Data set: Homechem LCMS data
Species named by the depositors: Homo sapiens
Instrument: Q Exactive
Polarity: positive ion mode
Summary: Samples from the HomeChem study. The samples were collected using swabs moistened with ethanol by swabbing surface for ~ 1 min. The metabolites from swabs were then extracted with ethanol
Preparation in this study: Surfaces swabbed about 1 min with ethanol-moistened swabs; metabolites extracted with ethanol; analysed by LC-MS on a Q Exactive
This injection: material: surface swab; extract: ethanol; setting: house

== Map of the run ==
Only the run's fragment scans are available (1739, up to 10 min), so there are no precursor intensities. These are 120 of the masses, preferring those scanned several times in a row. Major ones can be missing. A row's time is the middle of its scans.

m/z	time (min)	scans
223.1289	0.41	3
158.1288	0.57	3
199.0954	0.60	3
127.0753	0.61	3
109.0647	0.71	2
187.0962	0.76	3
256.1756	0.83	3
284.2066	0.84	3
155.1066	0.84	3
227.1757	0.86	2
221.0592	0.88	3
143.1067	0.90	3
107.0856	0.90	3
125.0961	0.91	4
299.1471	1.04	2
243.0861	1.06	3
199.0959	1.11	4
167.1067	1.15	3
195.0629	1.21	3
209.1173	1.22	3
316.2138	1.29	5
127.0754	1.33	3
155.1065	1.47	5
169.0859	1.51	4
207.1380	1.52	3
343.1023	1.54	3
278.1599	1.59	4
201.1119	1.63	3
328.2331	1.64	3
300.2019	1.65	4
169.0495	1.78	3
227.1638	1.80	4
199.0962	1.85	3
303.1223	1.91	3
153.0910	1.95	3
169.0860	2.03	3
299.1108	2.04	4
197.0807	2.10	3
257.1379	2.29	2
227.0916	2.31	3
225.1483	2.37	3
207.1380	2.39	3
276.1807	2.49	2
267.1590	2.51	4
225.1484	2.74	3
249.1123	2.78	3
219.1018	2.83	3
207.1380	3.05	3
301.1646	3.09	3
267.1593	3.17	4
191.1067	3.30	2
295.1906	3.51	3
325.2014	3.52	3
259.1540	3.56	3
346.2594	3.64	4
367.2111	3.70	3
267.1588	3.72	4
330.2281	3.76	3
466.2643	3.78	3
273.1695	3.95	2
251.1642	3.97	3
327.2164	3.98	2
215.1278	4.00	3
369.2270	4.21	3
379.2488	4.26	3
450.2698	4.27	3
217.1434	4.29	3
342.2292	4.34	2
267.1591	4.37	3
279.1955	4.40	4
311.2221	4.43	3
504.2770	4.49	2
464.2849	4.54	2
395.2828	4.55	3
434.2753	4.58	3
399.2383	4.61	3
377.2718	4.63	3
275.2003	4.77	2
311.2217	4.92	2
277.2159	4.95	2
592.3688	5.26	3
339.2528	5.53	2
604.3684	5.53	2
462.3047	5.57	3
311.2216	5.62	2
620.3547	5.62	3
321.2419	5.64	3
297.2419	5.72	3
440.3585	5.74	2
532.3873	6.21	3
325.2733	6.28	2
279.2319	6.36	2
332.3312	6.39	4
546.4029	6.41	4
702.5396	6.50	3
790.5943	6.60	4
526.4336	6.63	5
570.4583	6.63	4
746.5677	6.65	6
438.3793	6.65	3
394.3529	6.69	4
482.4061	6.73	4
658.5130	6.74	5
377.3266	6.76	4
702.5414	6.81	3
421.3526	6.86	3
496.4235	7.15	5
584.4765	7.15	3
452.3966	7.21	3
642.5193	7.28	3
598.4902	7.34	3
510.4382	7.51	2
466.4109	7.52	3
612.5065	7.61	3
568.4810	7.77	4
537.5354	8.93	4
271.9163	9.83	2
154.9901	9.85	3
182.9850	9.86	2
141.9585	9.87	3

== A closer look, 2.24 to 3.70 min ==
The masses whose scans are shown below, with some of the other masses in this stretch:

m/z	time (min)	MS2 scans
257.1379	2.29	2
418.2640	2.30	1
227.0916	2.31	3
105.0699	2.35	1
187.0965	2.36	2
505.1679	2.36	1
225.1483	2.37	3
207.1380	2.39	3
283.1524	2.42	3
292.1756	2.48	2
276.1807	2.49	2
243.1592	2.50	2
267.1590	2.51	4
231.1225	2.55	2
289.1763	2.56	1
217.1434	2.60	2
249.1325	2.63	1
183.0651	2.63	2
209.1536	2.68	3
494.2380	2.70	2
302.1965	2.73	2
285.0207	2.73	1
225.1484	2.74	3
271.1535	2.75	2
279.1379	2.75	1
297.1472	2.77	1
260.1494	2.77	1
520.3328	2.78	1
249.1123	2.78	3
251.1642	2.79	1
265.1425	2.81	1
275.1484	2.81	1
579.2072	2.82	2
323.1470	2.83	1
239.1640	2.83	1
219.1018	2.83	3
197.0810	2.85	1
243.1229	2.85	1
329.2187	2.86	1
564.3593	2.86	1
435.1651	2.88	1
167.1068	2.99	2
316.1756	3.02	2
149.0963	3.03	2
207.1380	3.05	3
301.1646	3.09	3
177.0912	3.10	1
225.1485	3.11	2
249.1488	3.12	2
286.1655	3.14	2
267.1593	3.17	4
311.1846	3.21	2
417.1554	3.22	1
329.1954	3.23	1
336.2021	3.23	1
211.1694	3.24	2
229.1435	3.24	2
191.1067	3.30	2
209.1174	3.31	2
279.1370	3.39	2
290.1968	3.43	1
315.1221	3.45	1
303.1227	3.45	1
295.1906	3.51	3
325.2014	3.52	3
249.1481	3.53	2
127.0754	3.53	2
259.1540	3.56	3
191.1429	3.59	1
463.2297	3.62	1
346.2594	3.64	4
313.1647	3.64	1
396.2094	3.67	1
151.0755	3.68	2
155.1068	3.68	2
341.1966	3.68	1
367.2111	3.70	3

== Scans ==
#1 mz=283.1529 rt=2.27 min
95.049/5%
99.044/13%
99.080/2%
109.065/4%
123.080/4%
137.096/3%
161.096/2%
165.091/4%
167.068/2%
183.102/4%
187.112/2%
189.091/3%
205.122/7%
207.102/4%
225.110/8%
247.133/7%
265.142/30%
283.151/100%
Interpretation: Ion formula probably C13H24NaO5+. A better scan would help confirm this. (p = 0.80).
Peak formulas, by exact mass: m/z 283.151 C13H24NaO5+ (precursor) | m/z 225.110 C10H18NaO4+ loss of C3H6O | m/z 205.122 C13H17O2+ | m/z 187.112 C13H15O+ | m/z 183.102 C10H15O3+ | m/z 167.068 C7H12NaO3+ | m/z 165.091 C10H13O2+ | m/z 161.096 C11H13O+ | m/z 137.096 C9H13O+ | m/z 123.080 C8H11O+ | m/z 109.065 C7H9O+ | m/z 99.080 C6H11O+ | m/z 99.044 C5H7O2+ | m/z 95.049 C6H7O+

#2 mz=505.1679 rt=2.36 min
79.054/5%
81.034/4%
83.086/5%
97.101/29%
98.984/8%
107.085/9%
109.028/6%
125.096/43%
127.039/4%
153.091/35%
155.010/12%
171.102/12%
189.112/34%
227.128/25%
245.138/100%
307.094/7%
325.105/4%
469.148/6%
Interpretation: A weak lead: LPI 9:1;O2, C18H33O14P, [M+H]+. (p = 0.64).
Peak formulas, by exact mass: m/z 469.148 C18H30O12P+ loss of 2 H2O | m/z 325.105 C12H22O8P+ | m/z 307.094 C12H20O7P+ | m/z 245.138 C12H21O5+ | m/z 227.128 C12H19O4+ | m/z 189.112 C9H17O4+ | m/z 171.102 C9H15O3+ | m/z 155.010 C3H8O5P+ | m/z 153.091 C9H13O2+ | m/z 109.028 C6H5O2+ | m/z 107.085 C8H11+ | m/z 98.984 H4O4P+ | m/z 97.101 C7H13+ | m/z 83.086 C6H11+ | m/z 79.054 C6H7+

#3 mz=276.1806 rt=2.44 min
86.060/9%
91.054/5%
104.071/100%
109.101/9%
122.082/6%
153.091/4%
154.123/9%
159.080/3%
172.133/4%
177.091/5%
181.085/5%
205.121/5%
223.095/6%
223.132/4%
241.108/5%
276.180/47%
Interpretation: Ion formula probably C13H26NO5+. (p = 0.80).
Peak formulas, by exact mass: m/z 276.180 C13H26NO5+ (precursor) | m/z 177.091 C11H13O2+ | m/z 172.133 C9H18NO2+ | m/z 154.123 C9H16NO+ | m/z 122.082 C4H12NO3+ | m/z 109.101 C8H13+ | m/z 104.071 C4H10NO2+ | m/z 91.054 C7H7+ | m/z 86.060 C4H8NO+

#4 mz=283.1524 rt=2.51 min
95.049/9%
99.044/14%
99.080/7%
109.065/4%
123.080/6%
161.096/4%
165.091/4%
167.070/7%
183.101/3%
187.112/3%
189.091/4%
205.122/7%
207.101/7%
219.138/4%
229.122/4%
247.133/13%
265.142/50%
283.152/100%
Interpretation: Ion formula probably C13H24NaO5+. A better scan would help confirm this. (p = 0.82).
Peak formulas, by exact mass: m/z 283.152 C13H24NaO5+ (precursor) | m/z 265.142 C13H22NaO4+ loss of H2O | m/z 205.122 C13H17O2+ | m/z 187.112 C13H15O+ | m/z 183.101 C10H15O3+ | m/z 165.091 C10H13O2+ | m/z 161.096 C11H13O+ | m/z 123.080 C8H11O+ | m/z 109.065 C7H9O+ | m/z 99.080 C6H11O+ | m/z 99.044 C5H7O2+ | m/z 95.049 C6H7O+

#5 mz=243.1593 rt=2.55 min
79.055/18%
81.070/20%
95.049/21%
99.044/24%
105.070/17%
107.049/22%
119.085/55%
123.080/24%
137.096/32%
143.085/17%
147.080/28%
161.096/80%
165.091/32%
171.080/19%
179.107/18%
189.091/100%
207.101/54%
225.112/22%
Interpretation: C13H23O4+; most likely C13H22O4 as [M+H]+. No structure assigned. (p = 0.80).
Peak formulas, by exact mass: m/z 179.107 C11H15O2+ | m/z 165.091 C10H13O2+ | m/z 161.096 C11H13O+ | m/z 147.080 C10H11O+ | m/z 143.085 C11H11+ | m/z 137.096 C9H13O+ | m/z 123.080 C8H11O+ | m/z 119.085 C9H11+ | m/z 107.049 C7H7O+ | m/z 105.070 C8H9+ | m/z 99.044 C5H7O2+ | m/z 95.049 C6H7O+ | m/z 81.070 C6H9+ | m/z 79.055 C6H7+

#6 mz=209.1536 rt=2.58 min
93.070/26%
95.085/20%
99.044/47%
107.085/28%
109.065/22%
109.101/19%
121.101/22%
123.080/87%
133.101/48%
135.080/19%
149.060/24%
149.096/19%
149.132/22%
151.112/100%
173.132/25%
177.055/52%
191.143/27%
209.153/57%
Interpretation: C13H21O2+; most likely C13H20O2 as [M+H]+. No structure assigned. (p = 0.77).
Peak formulas, by exact mass: m/z 209.153 C13H21O2+ (precursor) | m/z 191.143 C13H19O+ loss of H2O | m/z 173.132 C13H17+ loss of 2 H2O | m/z 151.112 C10H15O+ loss of C3H6O | m/z 149.132 C11H17+ loss of C2H4O2 | m/z 149.096 C10H13O+ loss of C3H8O | m/z 133.101 C10H13+ loss of C3H8O2 | m/z 123.080 C8H11O+ loss of C5H10O | m/z 121.101 C9H13+ loss of C4H8O2 | m/z 109.101 C8H13+ | m/z 109.065 C7H9O+ | m/z 107.085 C8H11+ | m/z 99.044 C5H7O2+ | m/z 95.085 C7H11+ | m/z 93.070 C7H9+
Candidates for C13H20O2 [M+H]+, with the chance of each: 22% CC(=O)C=CC12OC1(C)CCCC2(C)C | 9% 3,5,5-trimethyl-4-(3-oxobutyl)cyclohex-2-en-1-one, CC(=O)CCC1C(C)=CC(=O)CC1(C)C | 69% not listed

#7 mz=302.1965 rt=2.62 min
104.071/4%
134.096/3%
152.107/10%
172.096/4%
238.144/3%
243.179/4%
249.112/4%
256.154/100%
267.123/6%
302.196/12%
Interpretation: Ion formula probably C15H28NO5+. (p = 0.81).
Peak formulas, by exact mass: m/z 302.196 C15H28NO5+ (precursor) | m/z 256.154 C13H22NO4+ loss of C2H6O | m/z 172.096 C8H14NO3+ | m/z 152.107 C9H14NO+

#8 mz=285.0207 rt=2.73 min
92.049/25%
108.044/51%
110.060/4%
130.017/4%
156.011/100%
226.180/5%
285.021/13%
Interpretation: C10H9ClN4O2S, seen as [M+H]+. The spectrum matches Sulfachloropyridazine, c1cc(N)ccc1S(=O)(=O)Nc1ccc(Cl)nn1 (MSI level 2). Belongs to Benzene and substituted derivatives.
Peak formulas, by exact mass: m/z 285.021 C10H10ClN4O2S+ (precursor) | m/z 156.011 C6H6NO2S+ (*S(=O)(=O)c1ccc(N)cc1) | m/z 130.017 C4H5ClN3+ (*Nc1ccc(Cl)nn1) | m/z 110.060 C6H8NO+ | m/z 108.044 C6H6NO+ | m/z 92.049 C6H6N+ (*c1ccc(N)cc1)

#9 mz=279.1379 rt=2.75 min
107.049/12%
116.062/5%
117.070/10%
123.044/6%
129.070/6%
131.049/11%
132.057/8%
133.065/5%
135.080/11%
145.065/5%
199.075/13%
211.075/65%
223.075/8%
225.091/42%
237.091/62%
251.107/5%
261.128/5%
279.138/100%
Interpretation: Composition C19H19O2+; not identified further. (p = 0.99).
Peak formulas, by exact mass: m/z 279.138 C19H19O2+ (precursor) | m/z 261.128 C19H17O+ loss of H2O | m/z 251.107 C17H15O2+ loss of C2H4 | m/z 237.091 C16H13O2+ loss of C3H6 | m/z 225.091 C15H13O2+ loss of C4H6 | m/z 223.075 C15H11O2+ loss of C4H8 | m/z 211.075 C14H11O2+ loss of C5H8 | m/z 199.075 C13H11O2+ loss of C6H8 | m/z 145.065 C10H9O+ | m/z 133.065 C9H9O+ | m/z 132.057 C9H8O+• | m/z 131.049 C9H7O+ | m/z 129.070 C10H9+ | m/z 123.044 C7H7O2+ | m/z 117.070 C9H9+ | m/z 107.049 C7H7O+

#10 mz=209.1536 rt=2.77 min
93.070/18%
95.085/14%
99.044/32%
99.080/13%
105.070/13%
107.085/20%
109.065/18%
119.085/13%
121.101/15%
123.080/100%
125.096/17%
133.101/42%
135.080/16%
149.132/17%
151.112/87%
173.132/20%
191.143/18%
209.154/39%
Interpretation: Composition C13H21O2+; not identified further. (p = 1.00).
Peak formulas, by exact mass: m/z 209.154 C13H21O2+ (precursor) | m/z 191.143 C13H19O+ loss of H2O | m/z 173.132 C13H17+ loss of 2 H2O | m/z 151.112 C10H15O+ loss of C3H6O | m/z 149.132 C11H17+ loss of C2H4O2 | m/z 133.101 C10H13+ loss of C3H8O2 | m/z 123.080 C8H11O+ loss of C5H10O | m/z 121.101 C9H13+ loss of C4H8O2 | m/z 119.085 C9H11+ loss of C4H10O2 | m/z 109.065 C7H9O+ | m/z 107.085 C8H11+ | m/z 105.070 C8H9+ | m/z 99.080 C6H11O+ | m/z 99.044 C5H7O2+ | m/z 95.085 C7H11+ | m/z 93.070 C7H9+

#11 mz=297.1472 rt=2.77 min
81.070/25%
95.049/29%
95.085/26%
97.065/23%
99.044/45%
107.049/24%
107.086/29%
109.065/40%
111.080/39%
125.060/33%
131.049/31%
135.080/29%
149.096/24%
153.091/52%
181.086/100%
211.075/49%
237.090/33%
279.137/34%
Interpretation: Composition C19H21O3+; not identified further. This ion alone may not settle the call. (p = 0.94).
Peak formulas, by exact mass: m/z 279.137 C19H19O2+ loss of H2O | m/z 237.090 C16H13O2+ loss of C3H8O | m/z 211.075 C14H11O2+ loss of C5H10O | m/z 181.086 C10H13O3+ | m/z 153.091 C9H13O2+ | m/z 149.096 C10H13O+ | m/z 131.049 C9H7O+ | m/z 125.060 C7H9O2+ | m/z 111.080 C7H11O+ | m/z 109.065 C7H9O+ | m/z 107.086 C8H11+ | m/z 107.049 C7H7O+ | m/z 99.044 C5H7O2+ | m/z 97.065 C6H9O+ | m/z 95.085 C7H11+ | m/z 95.049 C6H7O+ | m/z 81.070 C6H9+

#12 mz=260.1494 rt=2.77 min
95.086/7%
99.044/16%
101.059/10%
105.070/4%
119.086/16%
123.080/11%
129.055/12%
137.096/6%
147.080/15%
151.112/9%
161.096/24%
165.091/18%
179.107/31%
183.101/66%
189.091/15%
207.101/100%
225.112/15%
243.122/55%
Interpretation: C12H22NO5+; most likely C12H18O5 as [M+NH4]+. No structure assigned. (p = 0.99).
Peak formulas, by exact mass: m/z 243.122 C12H19O5+ loss of NH3 | m/z 225.112 C12H17O4+ loss of H2O + NH3 | m/z 207.101 C12H15O3+ loss of 2 H2O + NH3 | m/z 189.091 C12H13O2+ | m/z 183.101 C10H15O3+ loss of C2H7NO2 | m/z 179.107 C11H15O2+ | m/z 165.091 C10H13O2+ | m/z 161.096 C11H13O+ | m/z 151.112 C10H15O+ | m/z 147.080 C10H11O+ | m/z 137.096 C9H13O+ | m/z 129.055 C6H9O3+ | m/z 123.080 C8H11O+ | m/z 119.086 C9H11+ | m/z 105.070 C8H9+ | m/z 101.059 C5H9O2+ | m/z 99.044 C5H7O2+ | m/z 95.086 C7H11+
Candidates for C12H18O5 [M+NH4]+, with the chance of each: 9% O=C(O)CC1CCC2OC3CC2(CCC3O)O1 | 4% 8-hydroxy-2,7-dimethyldeca-2,4-dienedioic acid, CC(=CC=CCC(C)C(O)CC(=O)O)C(=O)O | 87% not listed

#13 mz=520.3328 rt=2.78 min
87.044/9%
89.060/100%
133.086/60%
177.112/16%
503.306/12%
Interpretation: [M+NH4]+, C22H46O12, OCCOCCOCCOCCOCCOCCOCCOCCOCCOCCOCCO, undecaethylene glycol [level 2]. Class: Organic oxygen compounds > Organooxygen compounds.
Peak formulas, by exact mass: m/z 503.306 C22H47O12+ loss of NH3 | m/z 177.112 C8H17O4+ (*CCOCCOCCOCCO) | m/z 133.086 C6H13O3+ (*CCOCCOCCO) | m/z 89.060 C4H9O2+ (*CCOCCO) | m/z 87.044 C4H7O2+

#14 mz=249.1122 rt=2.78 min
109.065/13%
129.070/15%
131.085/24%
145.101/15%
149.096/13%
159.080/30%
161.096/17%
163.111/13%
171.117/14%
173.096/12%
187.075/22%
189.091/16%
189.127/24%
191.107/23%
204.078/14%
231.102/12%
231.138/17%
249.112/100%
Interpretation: Composition C14H17O4+; not identified further. (p = 1.00).
Peak formulas, by exact mass: m/z 249.112 C14H17O4+ (precursor) | m/z 231.102 C14H15O3+ loss of H2O | m/z 204.078 C12H12O3+• | m/z 191.107 C12H15O2+ loss of C2H2O2 | m/z 189.091 C12H13O2+ loss of C2H4O2 | m/z 187.075 C12H11O2+ loss of C2H6O2 | m/z 173.096 C12H13O+ loss of C2H4O3 | m/z 171.117 C13H15+ loss of CH2O4 | m/z 163.111 C11H15O+ loss of C3H2O3 | m/z 161.096 C11H13O+ loss of C3H4O3 | m/z 159.080 C11H11O+ loss of C3H6O3 | m/z 149.096 C10H13O+ | m/z 145.101 C11H13+ | m/z 131.085 C10H11+ | m/z 129.070 C10H9+ | m/z 109.065 C7H9O+

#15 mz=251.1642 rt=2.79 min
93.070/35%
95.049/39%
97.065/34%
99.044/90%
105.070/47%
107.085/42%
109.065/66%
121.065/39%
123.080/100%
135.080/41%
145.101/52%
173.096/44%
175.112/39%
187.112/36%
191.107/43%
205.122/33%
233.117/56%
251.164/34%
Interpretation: Composition C15H23O3+; not identified further. (p = 1.00).
Peak formulas, by exact mass: m/z 251.164 C15H23O3+ (precursor) | m/z 205.122 C13H17O2+ loss of C2H6O | m/z 191.107 C12H15O2+ loss of C3H8O | m/z 187.112 C13H15O+ | m/z 175.112 C12H15O+ loss of C3H8O2 | m/z 173.096 C12H13O+ | m/z 145.101 C11H13+ | m/z 123.080 C8H11O+ | m/z 121.065 C8H9O+ | m/z 109.065 C7H9O+ | m/z 107.085 C8H11+ | m/z 105.070 C8H9+ | m/z 99.044 C5H7O2+ | m/z 97.065 C6H9O+ | m/z 95.049 C6H7O+ | m/z 93.070 C7H9+

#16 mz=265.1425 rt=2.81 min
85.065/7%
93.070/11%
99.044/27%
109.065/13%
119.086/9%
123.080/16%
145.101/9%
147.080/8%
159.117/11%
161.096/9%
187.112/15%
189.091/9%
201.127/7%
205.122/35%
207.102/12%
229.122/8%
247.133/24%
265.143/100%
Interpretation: Composition C15H21O4+; not identified further. (p = 1.00).
Peak formulas, by exact mass: m/z 265.143 C15H21O4+ (precursor) | m/z 247.133 C15H19O3+ loss of H2O | m/z 229.122 C15H17O2+ loss of 2 H2O | m/z 207.102 C12H15O3+ loss of C3H6O | m/z 205.122 C13H17O2+ loss of C2H4O2 | m/z 201.127 C14H17O+ loss of CH2O2 + H2O | m/z 189.091 C12H13O2+ loss of C3H8O2 | m/z 187.112 C13H15O+ loss of C2H6O3 | m/z 161.096 C11H13O+ | m/z 159.117 C12H15+ | m/z 147.080 C10H11O+ | m/z 145.101 C11H13+ | m/z 123.080 C8H11O+ | m/z 119.086 C9H11+ | m/z 109.065 C7H9O+ | m/z 99.044 C5H7O2+ | m/z 93.070 C7H9+ | m/z 85.065 C5H9O+

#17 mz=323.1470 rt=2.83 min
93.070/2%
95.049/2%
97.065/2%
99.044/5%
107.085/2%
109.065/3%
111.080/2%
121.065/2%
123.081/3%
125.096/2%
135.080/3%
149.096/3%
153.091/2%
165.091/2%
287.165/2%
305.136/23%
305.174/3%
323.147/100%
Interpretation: C15H24NaO6+; most likely C15H24O6 as [M+Na]+. No structure assigned. (p = 0.95).
Peak formulas, by exact mass: m/z 323.147 C15H24NaO6+ (precursor) | m/z 305.136 C15H22NaO5+ loss of H2O | m/z 165.091 C10H13O2+ | m/z 153.091 C9H13O2+ | m/z 149.096 C10H13O+ | m/z 123.081 C8H11O+ | m/z 121.065 C8H9O+ | m/z 111.080 C7H11O+ | m/z 109.065 C7H9O+ | m/z 107.085 C8H11+ | m/z 99.044 C5H7O2+ | m/z 97.065 C6H9O+ | m/z 95.049 C6H7O+ | m/z 93.070 C7H9+

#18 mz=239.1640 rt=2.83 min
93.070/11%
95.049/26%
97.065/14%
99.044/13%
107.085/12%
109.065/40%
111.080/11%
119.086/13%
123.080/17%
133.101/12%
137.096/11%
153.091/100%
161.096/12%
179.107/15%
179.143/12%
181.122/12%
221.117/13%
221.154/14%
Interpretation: Composition C14H23O3+; not identified further. (p = 1.00).
Peak formulas, by exact mass: m/z 221.154 C14H21O2+ loss of H2O | m/z 181.122 C11H17O2+ loss of C3H6O | m/z 179.143 C12H19O+ loss of C2H4O2 | m/z 179.107 C11H15O2+ loss of C3H8O | m/z 161.096 C11H13O+ | m/z 153.091 C9H13O2+ loss of C5H10O | m/z 137.096 C9H13O+ | m/z 133.101 C10H13+ | m/z 123.080 C8H11O+ | m/z 119.086 C9H11+ | m/z 111.080 C7H11O+ | m/z 109.065 C7H9O+ | m/z 107.085 C8H11+ | m/z 99.044 C5H7O2+ | m/z 97.065 C6H9O+ | m/z 95.049 C6H7O+ | m/z 93.070 C7H9+

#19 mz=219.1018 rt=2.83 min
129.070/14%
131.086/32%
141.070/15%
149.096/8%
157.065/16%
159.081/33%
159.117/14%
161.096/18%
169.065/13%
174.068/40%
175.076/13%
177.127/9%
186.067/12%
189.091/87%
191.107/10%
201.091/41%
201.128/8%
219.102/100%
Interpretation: Composition C13H15O3+; not identified further. (p = 1.00).
Peak formulas, by exact mass: m/z 219.102 C13H15O3+ (precursor) | m/z 201.091 C13H13O2+ loss of H2O | m/z 191.107 C12H15O2+ loss of CO | m/z 189.091 C12H13O2+ loss of CH2O | m/z 186.067 C12H10O2+• | m/z 175.076 C11H11O2+ loss of C2H4O | m/z 174.068 C11H10O2+• | m/z 169.065 C12H9O+ | m/z 161.096 C11H13O+ loss of C2H2O2 | m/z 159.081 C11H11O+ loss of C2H4O2 | m/z 157.065 C11H9O+ loss of C2H6O2 | m/z 149.096 C10H13O+ loss of C3H2O2 | m/z 141.070 C11H9+ loss of C2H6O3 | m/z 131.086 C10H11+ loss of C3H4O3 | m/z 129.070 C10H9+ loss of C3H6O3

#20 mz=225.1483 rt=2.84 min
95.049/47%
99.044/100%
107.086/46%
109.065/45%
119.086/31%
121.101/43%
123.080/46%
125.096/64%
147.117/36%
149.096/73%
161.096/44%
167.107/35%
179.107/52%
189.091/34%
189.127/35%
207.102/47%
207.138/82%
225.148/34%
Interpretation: C13H21O3+; most likely C13H20O3 as [M+H]+. No structure assigned. (p = 0.90).
Peak formulas, by exact mass: m/z 225.148 C13H21O3+ (precursor) | m/z 207.138 C13H19O2+ loss of H2O | m/z 189.127 C13H17O+ loss of 2 H2O | m/z 179.107 C11H15O2+ loss of C2H6O | m/z 167.107 C10H15O2+ loss of C3H6O | m/z 161.096 C11H13O+ | m/z 149.096 C10H13O+ loss of C3H8O2 | m/z 147.117 C11H15+ loss of C2H6O3 | m/z 123.080 C8H11O+ | m/z 121.101 C9H13+ | m/z 119.086 C9H11+ | m/z 109.065 C7H9O+ | m/z 107.086 C8H11+ | m/z 99.044 C5H7O2+ | m/z 95.049 C6H7O+

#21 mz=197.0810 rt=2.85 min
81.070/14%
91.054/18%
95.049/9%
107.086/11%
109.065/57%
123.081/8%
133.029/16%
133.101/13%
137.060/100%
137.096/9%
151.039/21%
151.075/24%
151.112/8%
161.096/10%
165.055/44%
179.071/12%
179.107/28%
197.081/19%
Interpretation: Composition C10H13O4+; not identified further. (p = 1.00).
Peak formulas, by exact mass: m/z 197.081 C10H13O4+ (precursor) | m/z 179.071 C10H11O3+ loss of H2O | m/z 165.055 C9H9O3+ loss of CH4O | m/z 151.075 C9H11O2+ loss of CH2O2 | m/z 151.039 C8H7O3+ loss of C2H6O | m/z 137.060 C8H9O2+ loss of C2H4O2 | m/z 133.029 C8H5O2+ | m/z 123.081 C8H11O+ loss of C2H2O3 | m/z 109.065 C7H9O+ loss of C3H4O3 | m/z 107.086 C8H11+ loss of C2H2O4 | m/z 95.049 C6H7O+ | m/z 91.054 C7H7+ | m/z 81.070 C6H9+

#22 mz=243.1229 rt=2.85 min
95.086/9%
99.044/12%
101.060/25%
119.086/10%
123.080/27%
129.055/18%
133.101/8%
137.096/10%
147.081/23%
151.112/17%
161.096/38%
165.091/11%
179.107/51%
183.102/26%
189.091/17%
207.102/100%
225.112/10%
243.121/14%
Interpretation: Appears at about the same time as scan 12, and together they fit one molecule, C12H18O5, as [M+NH4]+ there and [M+H]+ here. So this ion is probably C12H19O5+.
Peak formulas, by exact mass: m/z 243.121 C12H19O5+ (precursor) | m/z 225.112 C12H17O4+ loss of H2O | m/z 207.102 C12H15O3+ loss of 2 H2O | m/z 189.091 C12H13O2+ loss of 3 H2O | m/z 183.102 C10H15O3+ loss of C2H4O2 | m/z 179.107 C11H15O2+ loss of CH2O2 + H2O | m/z 165.091 C10H13O2+ loss of C2H6O3 | m/z 161.096 C11H13O+ | m/z 151.112 C10H15O+ loss of C2H4O4 | m/z 147.081 C10H11O+ | m/z 137.096 C9H13O+ | m/z 133.101 C10H13+ | m/z 129.055 C6H9O3+ | m/z 123.080 C8H11O+ | m/z 119.086 C9H11+ | m/z 101.060 C5H9O2+ | m/z 99.044 C5H7O2+ | m/z 95.086 C7H11+

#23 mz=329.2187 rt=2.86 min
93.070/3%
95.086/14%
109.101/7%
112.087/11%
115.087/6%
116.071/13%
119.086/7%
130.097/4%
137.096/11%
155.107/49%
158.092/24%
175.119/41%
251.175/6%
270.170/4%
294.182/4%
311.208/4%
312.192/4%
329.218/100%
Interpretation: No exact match. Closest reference: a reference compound, CCCC=CC(=O)NC(CCCNC(=N)N)C(=O)O ([M+H]+ 271.1765), shifted by +58.0419 (+C3H6O). That gives C15H28N4O4 ([M+H]+). The link is tentative.
Peak formulas, by exact mass: m/z 329.218 C15H29N4O4+ (precursor) | m/z 312.192 C15H26N3O4+ loss of NH3 | m/z 311.208 C15H27N4O3+ loss of H2O | m/z 270.170 C14H24NO4+ loss of CH5N3 | m/z 251.175 C14H23N2O2+ loss of CH6N2O2 | m/z 175.119 C6H15N4O2+ | m/z 158.092 C6H12N3O2+ | m/z 155.107 C9H15O2+ | m/z 137.096 C9H13O+ | m/z 130.097 C5H12N3O+ | m/z 116.071 C5H10NO2+ | m/z 115.087 C5H11N2O+ | m/z 112.087 C5H10N3+

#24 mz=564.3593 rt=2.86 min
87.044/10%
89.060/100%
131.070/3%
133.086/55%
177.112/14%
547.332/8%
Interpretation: [M+NH4]+, C24H50O13, OCCOCCOCCOCCOCCOCCOCCOCCOCCOCCOCCOCCO, dodecaethylene glycol [level 2]. Class: Organic oxygen compounds / Organooxygen compounds.
Peak formulas, by exact mass: m/z 547.332 C24H51O13+ loss of NH3 | m/z 177.112 C8H17O4+ (*CCOCCOCCOCCO) | m/z 133.086 C6H13O3+ (*CCOCCOCCO) | m/z 131.070 C6H11O3+ | m/z 89.060 C4H9O2+ (*CCOCCO) | m/z 87.044 C4H7O2+

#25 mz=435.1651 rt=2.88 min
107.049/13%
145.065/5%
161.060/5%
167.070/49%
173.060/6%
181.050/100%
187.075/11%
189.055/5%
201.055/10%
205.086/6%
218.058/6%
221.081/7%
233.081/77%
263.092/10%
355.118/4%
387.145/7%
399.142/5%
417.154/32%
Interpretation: C22H27O9+; most likely C22H26O9 as [M+H]+. No structure assigned. (p = 0.99). Likely class: Furanoid lignans.
Peak formulas, by exact mass: m/z 417.154 C22H25O8+ loss of H2O | m/z 399.142 C22H23O7+ loss of 2 H2O | m/z 387.145 C21H23O7+ loss of CH4O2 | m/z 355.118 C20H19O6+ | m/z 263.092 C14H15O5+ | m/z 233.081 C13H13O4+ | m/z 221.081 C12H13O4+ | m/z 205.086 C12H13O3+ | m/z 201.055 C12H9O3+ | m/z 189.055 C11H9O3+ | m/z 187.075 C12H11O2+ | m/z 181.050 C9H9O4+ | m/z 173.060 C11H9O2+ | m/z 167.070 C9H11O3+ | m/z 161.060 C10H9O2+ | m/z 145.065 C10H9O+ | m/z 107.049 C7H7O+
Candidates for C22H26O9 [M+H]+, with the chance of each: 45% Ciwujiatone, COc1cc(C(=O)C2COC(c3cc(OC)c(O)c(OC)c3)C2CO)cc(OC)c1O | 3% COc1cc(C2OCC3C2COC3(O)c2cc(OC)c(O)c(OC)c2)cc(OC)c1O (in silico) | 52% not listed

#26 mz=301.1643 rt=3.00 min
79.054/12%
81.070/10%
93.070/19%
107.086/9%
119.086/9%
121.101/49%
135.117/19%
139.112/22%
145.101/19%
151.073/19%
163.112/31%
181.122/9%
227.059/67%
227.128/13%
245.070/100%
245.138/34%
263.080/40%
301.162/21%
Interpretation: Ion formula probably C15H25O6+. This ion alone may not settle the call. (p = 0.77).
Peak formulas, by exact mass: m/z 301.162 C15H25O6+ (precursor) | m/z 245.138 C12H21O5+ loss of C3H4O | m/z 227.128 C12H19O4+ loss of C3H6O2 | m/z 181.122 C11H17O2+ | m/z 163.112 C11H15O+ | m/z 145.101 C11H13+ | m/z 139.112 C9H15O+ | m/z 135.117 C10H15+ | m/z 121.101 C9H13+ | m/z 119.086 C9H11+ | m/z 107.086 C8H11+ | m/z 93.070 C7H9+ | m/z 81.070 C6H9+ | m/z 79.054 C6H7+

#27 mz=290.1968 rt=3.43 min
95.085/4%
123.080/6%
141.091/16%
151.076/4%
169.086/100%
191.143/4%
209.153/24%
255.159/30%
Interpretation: C14H28NO5+; most likely C14H24O5 as [M+NH4]+. No structure assigned. Some main peaks are unassigned, so the spectrum may be mixed.

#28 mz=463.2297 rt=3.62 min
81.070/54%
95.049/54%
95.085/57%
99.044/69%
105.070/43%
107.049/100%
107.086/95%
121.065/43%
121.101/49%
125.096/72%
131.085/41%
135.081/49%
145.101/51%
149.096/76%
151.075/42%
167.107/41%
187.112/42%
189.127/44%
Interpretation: Low-mass fragments fit 167.107 C10H15O2+, 145.101 C11H13+, 131.085 C10H11+, 121.101 C9H13+, 121.065 C8H9O+, 107.086 C8H11+, 107.049 C7H7O+, 105.070 C8H9+, 99.044 C5H7O2+, 95.085 C7H11+, 95.049 C6H7O+, 81.070 C6H9+. Tentative formulas, best first: C20H35N2O10+, score 0.29. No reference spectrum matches.

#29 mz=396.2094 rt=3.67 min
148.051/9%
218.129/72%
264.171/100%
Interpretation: Tentative formulas, best first: C23H27FN3O2+, score 0.29. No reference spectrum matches.

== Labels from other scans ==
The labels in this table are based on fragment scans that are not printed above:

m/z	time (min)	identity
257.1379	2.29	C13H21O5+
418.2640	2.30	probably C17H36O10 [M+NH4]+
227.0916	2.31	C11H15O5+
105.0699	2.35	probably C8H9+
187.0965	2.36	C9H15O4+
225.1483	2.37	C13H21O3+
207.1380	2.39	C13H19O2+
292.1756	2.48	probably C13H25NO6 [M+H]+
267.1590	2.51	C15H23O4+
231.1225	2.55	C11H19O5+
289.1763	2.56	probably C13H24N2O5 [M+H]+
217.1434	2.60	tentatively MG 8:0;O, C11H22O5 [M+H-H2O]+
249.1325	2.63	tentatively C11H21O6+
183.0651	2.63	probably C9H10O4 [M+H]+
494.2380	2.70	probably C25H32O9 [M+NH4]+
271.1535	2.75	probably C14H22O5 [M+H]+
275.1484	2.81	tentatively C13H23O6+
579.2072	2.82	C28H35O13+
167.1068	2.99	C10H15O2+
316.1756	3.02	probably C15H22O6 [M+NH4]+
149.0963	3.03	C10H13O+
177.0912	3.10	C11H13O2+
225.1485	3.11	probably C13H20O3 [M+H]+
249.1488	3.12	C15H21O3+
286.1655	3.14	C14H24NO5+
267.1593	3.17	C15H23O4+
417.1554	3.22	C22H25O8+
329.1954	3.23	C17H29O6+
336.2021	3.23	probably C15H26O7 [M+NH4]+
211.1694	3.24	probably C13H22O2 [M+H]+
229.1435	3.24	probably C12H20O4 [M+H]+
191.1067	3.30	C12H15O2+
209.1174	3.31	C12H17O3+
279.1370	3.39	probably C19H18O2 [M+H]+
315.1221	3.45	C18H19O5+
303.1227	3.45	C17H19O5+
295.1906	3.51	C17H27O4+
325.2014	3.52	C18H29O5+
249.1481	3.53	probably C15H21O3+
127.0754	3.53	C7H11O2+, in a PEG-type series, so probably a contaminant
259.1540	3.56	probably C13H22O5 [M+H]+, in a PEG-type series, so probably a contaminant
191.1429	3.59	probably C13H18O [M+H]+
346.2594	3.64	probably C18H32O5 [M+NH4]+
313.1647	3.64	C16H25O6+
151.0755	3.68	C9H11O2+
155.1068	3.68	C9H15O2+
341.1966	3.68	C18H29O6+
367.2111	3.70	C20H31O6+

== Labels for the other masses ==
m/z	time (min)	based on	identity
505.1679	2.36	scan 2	tentatively LPI 9:1;O2, C18H33O14P [M+H]+
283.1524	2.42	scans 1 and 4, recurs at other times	tentatively C13H24NaO5+ (perhaps background, or a peak's tail)
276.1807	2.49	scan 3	tentatively C13H26NO5+
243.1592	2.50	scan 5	probably C13H22O4 [M+H]+
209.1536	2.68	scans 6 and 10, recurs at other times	probably C13H20O2 [M+H]+ (perhaps background, or a peak's tail)
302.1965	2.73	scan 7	tentatively C15H28NO5+
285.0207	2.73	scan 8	putatively Sulfachloropyridazine, C10H9ClN4O2S [M+H]+, often an added standard
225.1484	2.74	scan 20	probably C13H20O3 [M+H]+
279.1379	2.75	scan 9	C19H19O2+
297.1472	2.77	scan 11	probably C19H21O3+
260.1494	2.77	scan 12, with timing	probably [M+NH4]+ of the molecule that gives 243.1229 (C12H18O5)
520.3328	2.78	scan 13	putatively undecaethylene glycol, C22H46O12 [M+NH4]+, usually a lab contaminant
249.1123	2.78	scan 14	C14H17O4+
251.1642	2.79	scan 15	C15H23O3+
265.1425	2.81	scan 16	C15H21O4+
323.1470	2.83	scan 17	probably C15H24O6 [M+Na]+
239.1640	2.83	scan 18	C14H23O3+
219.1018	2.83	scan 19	C13H15O3+
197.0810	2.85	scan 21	C10H13O4+
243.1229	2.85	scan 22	probably C12H18O5 [M+H]+
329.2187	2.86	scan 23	probably C15H28N4O4 [M+H]+
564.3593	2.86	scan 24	putatively dodecaethylene glycol, C24H50O13 [M+NH4]+, usually a lab contaminant
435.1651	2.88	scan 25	probably C22H26O9 [M+H]+
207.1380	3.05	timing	probably [M+H-H2O]+ of the molecule that gives 225.1485 (C13H20O3)
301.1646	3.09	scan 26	tentatively C15H25O6+
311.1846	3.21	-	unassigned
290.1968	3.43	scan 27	probably C14H24O5 [M+NH4]+ (the spectrum may be mixed)
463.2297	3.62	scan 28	unassigned
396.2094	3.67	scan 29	unassigned

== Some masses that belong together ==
- At 2.85 min, 2 masses probably come from one molecule, C12H18O5: 243.1229 [M+H]+ and 260.1494 [M+NH4]+.
- At 3.11 min, 2 masses probably come from one molecule, C13H20O3: 225.1485 [M+H]+ and 207.1380 [M+H-H2O]+.